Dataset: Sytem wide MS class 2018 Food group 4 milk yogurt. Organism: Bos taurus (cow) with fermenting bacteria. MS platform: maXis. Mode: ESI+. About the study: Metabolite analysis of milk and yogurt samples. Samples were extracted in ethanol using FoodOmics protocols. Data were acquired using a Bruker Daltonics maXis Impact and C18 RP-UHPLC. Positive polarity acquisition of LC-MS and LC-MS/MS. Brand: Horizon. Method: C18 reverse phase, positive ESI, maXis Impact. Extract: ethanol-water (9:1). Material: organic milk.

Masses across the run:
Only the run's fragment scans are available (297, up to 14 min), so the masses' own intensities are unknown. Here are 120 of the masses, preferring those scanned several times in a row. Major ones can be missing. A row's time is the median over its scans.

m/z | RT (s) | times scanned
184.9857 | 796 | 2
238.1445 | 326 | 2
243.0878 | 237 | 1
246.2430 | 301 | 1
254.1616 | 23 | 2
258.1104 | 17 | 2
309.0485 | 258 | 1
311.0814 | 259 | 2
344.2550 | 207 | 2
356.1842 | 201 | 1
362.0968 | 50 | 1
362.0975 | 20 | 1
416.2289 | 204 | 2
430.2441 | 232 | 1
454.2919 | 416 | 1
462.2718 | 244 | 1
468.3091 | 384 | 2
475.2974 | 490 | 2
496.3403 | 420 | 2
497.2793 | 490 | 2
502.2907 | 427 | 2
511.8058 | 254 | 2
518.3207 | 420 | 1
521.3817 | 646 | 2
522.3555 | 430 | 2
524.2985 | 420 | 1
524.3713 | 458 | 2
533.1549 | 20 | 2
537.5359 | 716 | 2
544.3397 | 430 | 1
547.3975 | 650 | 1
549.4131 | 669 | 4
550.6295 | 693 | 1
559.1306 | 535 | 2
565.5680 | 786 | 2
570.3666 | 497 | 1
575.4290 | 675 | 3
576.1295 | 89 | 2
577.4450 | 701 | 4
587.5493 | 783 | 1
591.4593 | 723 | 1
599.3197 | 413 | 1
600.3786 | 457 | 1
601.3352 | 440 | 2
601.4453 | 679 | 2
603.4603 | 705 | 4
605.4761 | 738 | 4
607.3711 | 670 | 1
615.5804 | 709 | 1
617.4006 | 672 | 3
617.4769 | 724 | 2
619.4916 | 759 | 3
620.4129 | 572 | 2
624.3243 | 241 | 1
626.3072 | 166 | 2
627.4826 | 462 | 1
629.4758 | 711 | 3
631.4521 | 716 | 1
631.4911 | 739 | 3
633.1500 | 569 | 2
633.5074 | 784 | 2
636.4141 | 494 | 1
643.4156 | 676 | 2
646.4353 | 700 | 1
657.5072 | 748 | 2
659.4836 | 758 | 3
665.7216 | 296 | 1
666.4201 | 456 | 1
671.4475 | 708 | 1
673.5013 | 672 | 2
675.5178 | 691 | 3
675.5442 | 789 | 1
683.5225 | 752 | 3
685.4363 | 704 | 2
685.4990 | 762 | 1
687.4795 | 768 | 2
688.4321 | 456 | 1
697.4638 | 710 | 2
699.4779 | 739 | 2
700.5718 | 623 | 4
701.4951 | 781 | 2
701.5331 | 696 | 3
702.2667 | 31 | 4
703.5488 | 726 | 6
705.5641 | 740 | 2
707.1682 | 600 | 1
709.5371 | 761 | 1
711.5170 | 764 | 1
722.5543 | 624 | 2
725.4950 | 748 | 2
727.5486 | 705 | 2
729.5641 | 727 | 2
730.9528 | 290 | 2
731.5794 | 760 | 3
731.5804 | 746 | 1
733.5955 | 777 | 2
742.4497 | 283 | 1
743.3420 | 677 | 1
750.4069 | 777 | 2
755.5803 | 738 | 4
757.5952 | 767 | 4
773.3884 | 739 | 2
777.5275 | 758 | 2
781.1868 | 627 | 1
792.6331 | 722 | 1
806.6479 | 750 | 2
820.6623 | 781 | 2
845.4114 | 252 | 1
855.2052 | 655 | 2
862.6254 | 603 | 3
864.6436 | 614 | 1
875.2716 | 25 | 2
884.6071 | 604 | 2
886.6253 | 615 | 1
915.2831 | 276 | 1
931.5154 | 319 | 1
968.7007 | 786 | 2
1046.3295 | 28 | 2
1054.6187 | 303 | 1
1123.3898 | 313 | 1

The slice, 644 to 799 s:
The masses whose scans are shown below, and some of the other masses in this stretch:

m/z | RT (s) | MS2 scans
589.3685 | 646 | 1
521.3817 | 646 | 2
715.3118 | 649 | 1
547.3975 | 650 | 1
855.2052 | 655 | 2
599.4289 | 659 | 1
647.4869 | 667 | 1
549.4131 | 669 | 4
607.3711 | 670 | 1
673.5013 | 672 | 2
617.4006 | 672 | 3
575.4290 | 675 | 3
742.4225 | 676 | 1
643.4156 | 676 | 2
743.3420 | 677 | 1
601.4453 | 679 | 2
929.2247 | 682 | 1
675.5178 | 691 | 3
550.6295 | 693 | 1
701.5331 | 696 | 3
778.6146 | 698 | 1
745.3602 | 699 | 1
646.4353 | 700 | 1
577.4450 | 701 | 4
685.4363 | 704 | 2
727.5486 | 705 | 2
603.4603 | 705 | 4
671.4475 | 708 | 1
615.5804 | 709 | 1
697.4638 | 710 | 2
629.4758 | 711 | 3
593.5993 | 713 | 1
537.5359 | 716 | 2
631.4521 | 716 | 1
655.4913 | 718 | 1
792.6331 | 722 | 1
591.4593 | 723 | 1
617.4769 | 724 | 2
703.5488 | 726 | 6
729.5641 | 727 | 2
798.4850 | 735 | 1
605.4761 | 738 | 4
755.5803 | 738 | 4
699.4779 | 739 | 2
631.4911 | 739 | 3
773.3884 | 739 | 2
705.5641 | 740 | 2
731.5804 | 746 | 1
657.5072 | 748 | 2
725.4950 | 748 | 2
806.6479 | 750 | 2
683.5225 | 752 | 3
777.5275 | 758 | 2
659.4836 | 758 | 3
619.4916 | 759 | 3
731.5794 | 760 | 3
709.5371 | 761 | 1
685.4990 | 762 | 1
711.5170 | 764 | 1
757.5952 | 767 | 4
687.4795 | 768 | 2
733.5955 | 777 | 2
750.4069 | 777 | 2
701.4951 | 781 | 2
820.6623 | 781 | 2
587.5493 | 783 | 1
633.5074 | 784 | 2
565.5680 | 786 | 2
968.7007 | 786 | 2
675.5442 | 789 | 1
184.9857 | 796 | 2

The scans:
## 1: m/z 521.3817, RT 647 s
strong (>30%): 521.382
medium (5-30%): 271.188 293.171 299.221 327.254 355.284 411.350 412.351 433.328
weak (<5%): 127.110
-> Composition C29H54NaO6+; not identified further.

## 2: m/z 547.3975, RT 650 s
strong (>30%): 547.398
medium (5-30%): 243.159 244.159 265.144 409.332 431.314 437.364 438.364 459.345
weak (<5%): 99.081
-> Ion formula probably C31H56NaO6+.
Peak formulas, by exact mass: 547.398 C31H56NaO6+ precursor; 459.345 C27H48NaO4+ (C4H8O2 lost); 437.364 C27H49O4+; 431.314 C25H44NaO4+; 409.332 C25H45O4+; 265.144 C15H21O4+; 243.159 C13H23O4+; 99.081 C6H11O+

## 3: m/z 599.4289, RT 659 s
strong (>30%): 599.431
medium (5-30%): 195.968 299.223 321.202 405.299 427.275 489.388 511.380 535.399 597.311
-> Ion formula probably C35H60NaO6+.
Peak formulas, by exact mass: 599.431 C35H60NaO6+ precursor; 511.380 C33H51O4+; 405.299 C23H42NaO4+; 299.223 C17H31O4+

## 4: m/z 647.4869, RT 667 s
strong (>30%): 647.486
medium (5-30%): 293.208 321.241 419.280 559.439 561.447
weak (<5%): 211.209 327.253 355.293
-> Ion formula probably C37H68NaO7+.

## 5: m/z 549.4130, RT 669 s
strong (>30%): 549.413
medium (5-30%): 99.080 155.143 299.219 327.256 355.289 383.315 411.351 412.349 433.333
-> Ion formula probably C31H58NaO6+. This scan alone may not settle the call.

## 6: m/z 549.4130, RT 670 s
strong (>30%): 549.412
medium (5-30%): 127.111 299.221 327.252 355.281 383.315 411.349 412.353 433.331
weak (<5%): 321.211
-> Ion formula probably C31H58NaO6+.
Peak formulas, by exact mass: 549.412 C31H58NaO6+ precursor; 433.331 C25H46NaO4+; 411.349 C25H47O4+; 383.315 C21H44NaO4+; 327.252 C17H36NaO4+; 299.221 C15H32NaO4+; 127.111 C8H15O+

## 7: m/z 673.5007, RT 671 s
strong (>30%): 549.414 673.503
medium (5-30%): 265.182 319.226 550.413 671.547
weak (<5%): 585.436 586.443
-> Ion formula probably C39H70NaO7+.
Peak formulas, by exact mass: 673.503 C39H70NaO7+ precursor; 549.414 C31H58NaO6+; 319.226 C18H32NaO3+

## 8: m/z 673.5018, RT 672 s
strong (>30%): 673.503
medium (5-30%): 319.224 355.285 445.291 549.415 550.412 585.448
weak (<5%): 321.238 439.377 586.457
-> Ion formula probably C39H70NaO7+.
Peak formulas, by exact mass: 673.503 C39H70NaO7+ precursor; 586.457 C35H63NaO5+•; 439.377 C25H52NaO4+; 355.285 C21H39O4+; 319.224 C18H32NaO3+

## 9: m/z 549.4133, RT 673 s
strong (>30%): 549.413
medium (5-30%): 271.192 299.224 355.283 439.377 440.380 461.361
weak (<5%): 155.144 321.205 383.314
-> Ion formula probably C31H58NaO6+.
Peak formulas, by exact mass: 549.413 C31H58NaO6+ precursor; 461.361 C27H50NaO4+ (C4H8O2 lost); 439.377 C25H52NaO4+; 383.314 C21H44NaO4+; 355.283 C19H40NaO4+; 321.205 C17H30NaO4+; 299.224 C17H31O4+; 271.192 C15H27O4+; 155.144 C10H19O+

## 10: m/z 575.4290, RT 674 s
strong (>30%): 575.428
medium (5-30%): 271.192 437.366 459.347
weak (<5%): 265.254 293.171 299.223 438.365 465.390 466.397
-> Composition C33H60NaO6+; not identified further.

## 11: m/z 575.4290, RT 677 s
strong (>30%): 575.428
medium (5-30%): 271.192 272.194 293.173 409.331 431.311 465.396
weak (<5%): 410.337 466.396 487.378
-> Ion C33H60NaO6+, likely [M+Na]+ of C33H60O6; structure open. Likely class: Glycerolipids.
Peak formulas, by exact mass: 575.428 C33H60NaO6+ precursor; 465.396 C29H53O4+; 293.173 C15H26NaO4+; 271.192 C15H27O4+

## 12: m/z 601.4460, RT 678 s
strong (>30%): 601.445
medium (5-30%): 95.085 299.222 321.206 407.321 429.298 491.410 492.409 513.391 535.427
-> Ion formula probably C35H62NaO6+.
Peak formulas, by exact mass: 601.445 C35H62NaO6+ precursor; 429.298 C25H42NaO4+; 321.206 C19H29O4+; 299.222 C17H31O4+; 95.085 C7H11+

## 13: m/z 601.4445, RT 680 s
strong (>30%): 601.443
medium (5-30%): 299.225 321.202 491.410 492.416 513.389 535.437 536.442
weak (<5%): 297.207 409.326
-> Ion formula probably C35H62NaO6+.
Peak formulas, by exact mass: 601.443 C35H62NaO6+ precursor; 297.207 C17H29O4+

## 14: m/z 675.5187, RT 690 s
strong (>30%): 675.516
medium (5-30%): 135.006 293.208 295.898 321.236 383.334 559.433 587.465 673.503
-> Ion formula probably C39H72NaO7+. This scan alone may not settle the call.

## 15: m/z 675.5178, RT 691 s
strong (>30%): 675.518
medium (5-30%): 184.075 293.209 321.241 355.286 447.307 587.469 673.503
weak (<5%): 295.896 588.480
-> Ion formula probably C39H72NaO7+.
Peak formulas, by exact mass: 675.518 C39H72NaO7+ precursor; 587.469 C37H63O5+; 355.286 C21H39O4+; 321.241 C18H34NaO3+; 293.209 C16H30NaO3+

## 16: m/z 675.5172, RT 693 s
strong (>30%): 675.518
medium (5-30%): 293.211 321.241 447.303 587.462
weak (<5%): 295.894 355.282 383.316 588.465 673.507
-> Ion formula probably C39H72NaO7+.

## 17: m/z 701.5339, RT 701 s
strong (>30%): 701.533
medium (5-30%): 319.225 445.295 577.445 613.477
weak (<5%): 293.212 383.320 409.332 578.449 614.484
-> Ion formula probably C41H74NaO7+.
Peak formulas, by exact mass: 701.533 C41H74NaO7+ precursor; 577.445 C33H62NaO6+; 445.295 C25H42NaO5+; 409.332 C25H45O4+; 319.225 C18H32NaO3+; 293.212 C18H29O3+

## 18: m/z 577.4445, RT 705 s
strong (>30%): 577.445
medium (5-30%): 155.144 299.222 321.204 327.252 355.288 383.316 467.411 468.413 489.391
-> Ion formula probably C33H62NaO6+.
Peak formulas, by exact mass: 577.445 C33H62NaO6+ precursor; 467.411 C29H55O4+; 383.316 C23H43O4+; 327.252 C17H36NaO4+; 321.204 C17H30NaO4+; 299.222 C17H31O4+; 155.144 C10H19O+

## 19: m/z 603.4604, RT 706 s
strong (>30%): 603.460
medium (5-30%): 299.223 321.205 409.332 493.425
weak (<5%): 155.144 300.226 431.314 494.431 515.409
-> Ion formula probably C35H64NaO6+.
Peak formulas, by exact mass: 603.460 C35H64NaO6+ precursor; 515.409 C31H56NaO4+ (C4H8O2 lost); 431.314 C25H44NaO4+; 409.332 C25H45O4+; 321.205 C17H30NaO4+; 299.223 C17H31O4+; 155.144 C10H19O+

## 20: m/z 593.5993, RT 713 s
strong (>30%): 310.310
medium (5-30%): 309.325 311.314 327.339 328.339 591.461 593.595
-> Formula candidates: C38H77N2O2+ 0.23. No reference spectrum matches.

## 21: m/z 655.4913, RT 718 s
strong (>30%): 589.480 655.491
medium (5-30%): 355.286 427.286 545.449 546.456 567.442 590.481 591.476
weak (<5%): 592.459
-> Ion C39H68NaO6+, likely [M+Na]+ of C39H68O6; structure open. Likely class: Glycerolipids.
Peak formulas, by exact mass: 655.491 C39H68NaO6+ precursor; 591.476 C38H64NaO3+ (CH2O2 + H2O lost); 589.480 C35H66NaO5+ (C4H2O lost); 567.442 C37H59O4+; 355.286 C21H39O4+

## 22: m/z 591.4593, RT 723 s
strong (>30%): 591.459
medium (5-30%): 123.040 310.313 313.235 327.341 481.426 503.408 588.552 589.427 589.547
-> Ion formula probably C34H64NaO6+. This scan alone may not settle the call.

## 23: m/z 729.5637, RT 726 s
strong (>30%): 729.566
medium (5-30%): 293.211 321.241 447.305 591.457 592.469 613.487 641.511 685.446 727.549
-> Ion formula probably C43H78NaO7+.

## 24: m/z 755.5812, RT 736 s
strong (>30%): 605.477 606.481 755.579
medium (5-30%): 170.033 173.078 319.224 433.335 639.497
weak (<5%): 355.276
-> Ion formula probably C45H80NaO7+.
Peak formulas, by exact mass: 755.579 C45H80NaO7+ precursor; 639.497 C39H68NaO5+; 319.224 C18H32NaO3+

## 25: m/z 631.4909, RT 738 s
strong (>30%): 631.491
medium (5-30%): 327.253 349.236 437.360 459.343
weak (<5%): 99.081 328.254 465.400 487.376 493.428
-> Ion formula probably C37H68NaO6+.
Peak formulas, by exact mass: 631.491 C37H68NaO6+ precursor; 493.428 C31H57O4+; 487.376 C29H52NaO4+; 437.360 C25H50NaO4+; 349.236 C19H34NaO4+; 327.253 C19H35O4+; 99.081 C6H11O+

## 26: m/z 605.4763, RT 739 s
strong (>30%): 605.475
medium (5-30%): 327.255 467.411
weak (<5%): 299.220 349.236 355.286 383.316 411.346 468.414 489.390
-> Composition C35H66NaO6+; not identified further. Likely class: Glycerolipids.
Peak formulas, by exact mass: 605.475 C35H66NaO6+ precursor; 467.411 C29H55O4+; 411.346 C23H48NaO4+; 383.316 C23H43O4+; 355.286 C21H39O4+; 349.236 C19H34NaO4+; 299.220 C15H32NaO4+

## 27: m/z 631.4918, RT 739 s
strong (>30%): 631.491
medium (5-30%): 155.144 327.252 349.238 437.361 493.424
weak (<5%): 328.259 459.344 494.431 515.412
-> Ion formula probably C37H68NaO6+.
Peak formulas, by exact mass: 631.491 C37H68NaO6+ precursor; 493.424 C29H58NaO4+; 459.344 C27H48NaO4+; 437.361 C25H50NaO4+; 349.238 C21H33O4+; 327.252 C17H36NaO4+; 155.144 C10H19O+

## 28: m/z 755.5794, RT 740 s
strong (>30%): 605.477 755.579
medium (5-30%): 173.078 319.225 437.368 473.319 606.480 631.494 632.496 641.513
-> Ion formula probably C45H80NaO7+.
Peak formulas, by exact mass: 755.579 C45H80NaO7+ precursor; 641.513 C39H70NaO5+; 319.225 C18H32NaO3+; 173.078 C6H14NaO4+

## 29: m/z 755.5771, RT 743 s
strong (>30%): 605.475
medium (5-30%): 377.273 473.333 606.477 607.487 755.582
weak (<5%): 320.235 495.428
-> Ion formula probably C45H80NaO7+.
Peak formulas, by exact mass: 755.582 C45H80NaO7+ precursor; 605.475 C35H66NaO6+

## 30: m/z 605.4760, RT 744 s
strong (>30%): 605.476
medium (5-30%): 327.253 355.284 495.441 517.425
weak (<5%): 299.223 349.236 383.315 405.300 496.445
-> Ion formula probably C35H66NaO6+.
Peak formulas, by exact mass: 605.476 C35H66NaO6+ precursor; 405.300 C23H42NaO4+; 383.315 C21H44NaO4+; 355.284 C21H39O4+; 349.236 C19H34NaO4+; 327.253 C19H35O4+; 299.223 C17H31O4+

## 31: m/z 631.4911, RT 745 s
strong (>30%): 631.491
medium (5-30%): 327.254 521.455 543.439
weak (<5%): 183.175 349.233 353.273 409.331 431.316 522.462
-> Ion C37H68NaO6+, likely [M+Na]+ of C37H68O6; structure open. Likely class: Glycerolipids.
Peak formulas, by exact mass: 631.491 C37H68NaO6+ precursor; 543.439 C33H60NaO4+ (C4H8O2 lost); 521.455 C31H62NaO4+; 431.316 C25H44NaO4+; 327.254 C19H35O4+; 183.175 C12H23O+

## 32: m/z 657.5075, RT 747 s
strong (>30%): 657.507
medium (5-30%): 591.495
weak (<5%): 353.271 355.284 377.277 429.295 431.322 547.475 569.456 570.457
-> Ion C39H70NaO6+, likely [M+Na]+ of C39H70O6; structure open. Likely class: Glycerolipids.
Peak formulas, by exact mass: 657.507 C39H70NaO6+ precursor; 591.495 C35H68NaO5+ (C4H2O lost); 569.456 C35H62NaO4+ (C4H8O2 lost); 547.475 C35H63O4+; 355.284 C19H40NaO4+

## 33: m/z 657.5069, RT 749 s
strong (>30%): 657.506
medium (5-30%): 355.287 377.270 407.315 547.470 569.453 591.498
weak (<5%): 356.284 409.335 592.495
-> Ion C39H70NaO6+, likely [M+Na]+ of C39H70O6; structure open. Likely class: Glycerolipids.
Peak formulas, by exact mass: 657.506 C39H70NaO6+ precursor; 591.498 C35H68NaO5+ (C4H2O lost); 547.470 C33H64NaO4+; 377.270 C23H37O4+; 355.287 C21H39O4+

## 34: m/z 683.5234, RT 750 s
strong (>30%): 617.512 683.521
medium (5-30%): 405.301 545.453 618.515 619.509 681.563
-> Reads as inorganic or metal-containing ion. This scan alone may not settle the call.

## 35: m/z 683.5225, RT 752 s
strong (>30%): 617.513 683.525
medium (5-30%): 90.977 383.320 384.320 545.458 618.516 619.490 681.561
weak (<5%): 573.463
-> Reads as inorganic or metal-containing ion.

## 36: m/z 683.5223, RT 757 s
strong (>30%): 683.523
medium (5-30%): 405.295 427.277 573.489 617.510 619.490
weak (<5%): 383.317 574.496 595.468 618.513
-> Reads as inorganic or metal-containing ion. This scan alone may not settle the call.

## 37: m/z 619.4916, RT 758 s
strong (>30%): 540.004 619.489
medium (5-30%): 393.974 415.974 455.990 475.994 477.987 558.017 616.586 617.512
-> Composition C36H68NaO6+; not identified further. This scan alone may not settle the call. Much of the strong signal is not assigned to this ion.

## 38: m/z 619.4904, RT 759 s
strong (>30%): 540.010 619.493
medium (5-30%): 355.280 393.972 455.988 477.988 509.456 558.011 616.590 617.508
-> Composition C36H68NaO6+; not identified further. This scan alone may not settle the call.

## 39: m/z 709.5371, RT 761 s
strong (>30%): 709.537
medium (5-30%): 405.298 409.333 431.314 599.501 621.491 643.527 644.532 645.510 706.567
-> Ion formula probably C43H74NaO6+.
Peak formulas, by exact mass: 709.537 C43H74NaO6+ precursor; 643.527 C39H72NaO5+ (C4H2O lost); 621.491 C41H65O4+; 599.501 C37H68NaO4+; 431.314 C25H44NaO4+; 409.333 C25H45O4+; 405.298 C23H42NaO4+

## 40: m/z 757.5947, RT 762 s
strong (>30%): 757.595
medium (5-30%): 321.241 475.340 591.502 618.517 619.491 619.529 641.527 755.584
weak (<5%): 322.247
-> Ion formula probably C45H82NaO7+.
Peak formulas, by exact mass: 757.595 C45H82NaO7+ precursor; 619.529 C37H72NaO5+; 619.491 C36H68NaO6+; 591.502 C37H67O5+; 475.340 C27H48NaO5+; 321.241 C18H34NaO3+

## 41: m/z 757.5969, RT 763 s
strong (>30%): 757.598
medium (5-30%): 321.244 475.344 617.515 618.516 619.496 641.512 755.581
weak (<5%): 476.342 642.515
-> Ion formula probably C45H82NaO7+.
Peak formulas, by exact mass: 757.598 C45H82NaO7+ precursor; 641.512 C39H70NaO5+; 619.496 C38H67O6+; 475.344 C29H47O5+; 321.244 C20H33O3+

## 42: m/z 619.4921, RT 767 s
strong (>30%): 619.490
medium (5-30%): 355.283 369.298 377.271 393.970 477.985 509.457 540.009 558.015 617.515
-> Composition C36H68NaO6+; not identified further. This scan alone may not settle the call.

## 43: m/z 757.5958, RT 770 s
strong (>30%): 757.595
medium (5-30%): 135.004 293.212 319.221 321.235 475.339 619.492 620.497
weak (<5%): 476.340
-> Ion formula probably C45H82NaO7+.
Peak formulas, by exact mass: 757.595 C45H82NaO7+ precursor; 619.492 C36H68NaO6+; 475.339 C27H48NaO5+; 293.212 C18H29O3+

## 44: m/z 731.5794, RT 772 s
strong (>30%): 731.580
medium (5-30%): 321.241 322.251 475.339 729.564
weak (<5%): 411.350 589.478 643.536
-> Ion formula probably C43H80NaO7+. Likely class: Glycerolipids.
Peak formulas, by exact mass: 731.580 C43H80NaO7+ precursor; 475.339 C27H48NaO5+; 322.251 C20H34O3+•; 321.241 C18H34NaO3+

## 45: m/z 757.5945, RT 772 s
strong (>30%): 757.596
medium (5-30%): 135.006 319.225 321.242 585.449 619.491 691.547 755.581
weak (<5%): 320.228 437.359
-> Ion formula probably C45H82NaO7+.
Peak formulas, by exact mass: 757.596 C45H82NaO7+ precursor; 619.491 C36H68NaO6+; 585.449 C35H62NaO5+; 319.225 C18H32NaO3+; 135.006 C5H4NaO3+

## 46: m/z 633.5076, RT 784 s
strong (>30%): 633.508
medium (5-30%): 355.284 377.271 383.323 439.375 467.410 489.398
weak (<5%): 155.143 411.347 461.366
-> Composition C37H70NaO6+; not identified further.

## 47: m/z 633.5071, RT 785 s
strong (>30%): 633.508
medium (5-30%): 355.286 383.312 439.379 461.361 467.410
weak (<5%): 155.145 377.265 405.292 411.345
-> Ion formula probably C37H70NaO6+.
Peak formulas, by exact mass: 633.508 C37H70NaO6+ precursor; 461.361 C27H50NaO4+; 439.379 C27H51O4+; 411.345 C23H48NaO4+; 355.286 C21H39O4+

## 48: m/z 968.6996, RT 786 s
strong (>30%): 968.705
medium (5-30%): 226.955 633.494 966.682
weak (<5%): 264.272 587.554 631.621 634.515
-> Composition C52H99NNaO13+; not identified further. Another ion of the same compound would help confirm this.

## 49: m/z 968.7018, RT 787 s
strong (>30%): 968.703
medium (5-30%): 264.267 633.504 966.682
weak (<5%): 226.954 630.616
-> Composition C52H99NNaO13+; not identified further. Another ion of the same compound would help confirm this.

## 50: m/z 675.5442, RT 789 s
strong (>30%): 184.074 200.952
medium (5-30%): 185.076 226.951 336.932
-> sphingomyelin; SM 32:1;O2; C37H75N2O6P; [M+H]+.
Peak formulas, by exact mass: 184.074 C5H15NO4P+

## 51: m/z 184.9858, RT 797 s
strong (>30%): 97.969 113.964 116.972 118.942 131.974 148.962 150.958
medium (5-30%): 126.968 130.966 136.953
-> Reads as inorganic or metal-containing ion.

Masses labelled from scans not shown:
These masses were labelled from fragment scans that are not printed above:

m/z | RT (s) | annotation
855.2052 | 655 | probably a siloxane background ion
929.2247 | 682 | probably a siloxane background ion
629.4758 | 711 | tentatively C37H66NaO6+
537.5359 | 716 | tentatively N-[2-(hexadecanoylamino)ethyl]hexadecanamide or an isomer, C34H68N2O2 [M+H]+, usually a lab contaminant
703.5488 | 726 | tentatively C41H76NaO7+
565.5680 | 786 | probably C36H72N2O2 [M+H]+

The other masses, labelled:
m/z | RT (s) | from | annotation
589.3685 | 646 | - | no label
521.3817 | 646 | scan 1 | probably C29H54NaO6+
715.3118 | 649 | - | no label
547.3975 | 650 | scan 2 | tentatively C31H56NaO6+
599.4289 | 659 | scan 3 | tentatively C35H60NaO6+
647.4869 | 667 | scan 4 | tentatively C37H68NaO7+
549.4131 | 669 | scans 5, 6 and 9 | tentatively C31H58NaO6+
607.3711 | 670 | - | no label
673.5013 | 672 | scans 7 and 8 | tentatively C39H70NaO7+
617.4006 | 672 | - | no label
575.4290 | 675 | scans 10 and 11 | probably C33H60O6 [M+Na]+
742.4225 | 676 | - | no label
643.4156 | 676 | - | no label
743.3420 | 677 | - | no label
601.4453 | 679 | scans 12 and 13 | tentatively C35H62NaO6+
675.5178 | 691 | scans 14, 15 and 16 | tentatively C39H72NaO7+
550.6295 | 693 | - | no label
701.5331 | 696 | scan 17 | tentatively C41H74NaO7+
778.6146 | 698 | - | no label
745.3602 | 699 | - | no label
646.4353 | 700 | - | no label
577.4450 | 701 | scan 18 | tentatively C33H62NaO6+
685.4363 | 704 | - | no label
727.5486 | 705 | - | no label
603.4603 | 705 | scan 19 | tentatively C35H64NaO6+
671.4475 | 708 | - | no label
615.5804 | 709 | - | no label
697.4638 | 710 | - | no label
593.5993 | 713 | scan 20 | no label
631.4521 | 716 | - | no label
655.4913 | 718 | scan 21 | probably C39H68O6 [M+Na]+
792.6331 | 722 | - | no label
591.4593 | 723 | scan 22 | tentatively C34H64NaO6+
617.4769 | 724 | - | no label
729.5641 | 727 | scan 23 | tentatively C43H78NaO7+
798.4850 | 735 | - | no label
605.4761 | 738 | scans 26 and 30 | C35H66NaO6+
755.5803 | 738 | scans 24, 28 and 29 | tentatively C45H80NaO7+
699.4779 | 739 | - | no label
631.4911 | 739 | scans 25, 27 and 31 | probably C37H68O6 [M+Na]+
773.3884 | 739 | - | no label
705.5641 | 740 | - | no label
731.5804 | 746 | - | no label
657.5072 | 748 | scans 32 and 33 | probably C39H70O6 [M+Na]+
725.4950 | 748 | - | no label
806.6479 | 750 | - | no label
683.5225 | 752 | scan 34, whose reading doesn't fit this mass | no label
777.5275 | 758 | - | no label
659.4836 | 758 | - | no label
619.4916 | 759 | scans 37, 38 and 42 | probably C36H68NaO6+ (the spectrum may be mixed)
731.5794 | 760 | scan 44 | tentatively C43H80NaO7+
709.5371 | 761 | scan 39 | tentatively C43H74NaO6+
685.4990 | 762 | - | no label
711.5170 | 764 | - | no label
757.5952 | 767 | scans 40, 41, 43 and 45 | tentatively C45H82NaO7+
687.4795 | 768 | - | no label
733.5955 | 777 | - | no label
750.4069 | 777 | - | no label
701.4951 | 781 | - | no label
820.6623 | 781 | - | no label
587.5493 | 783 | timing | probably [M+Na]+ of the molecule that gives 565.5680 (C36H72N2O2)
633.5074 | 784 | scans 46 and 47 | probably C37H70NaO6+
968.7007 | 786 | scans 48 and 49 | probably C52H99NNaO13+
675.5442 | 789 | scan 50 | SM 32:1;O2, C37H75N2O6P [M+H]+
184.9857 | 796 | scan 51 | probably an inorganic or metal-containing ion

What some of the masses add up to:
- At 786 s, 2 masses probably come from one molecule, C36H72N2O2: 565.5680 [M+H]+ and 587.5493 [M+Na]+.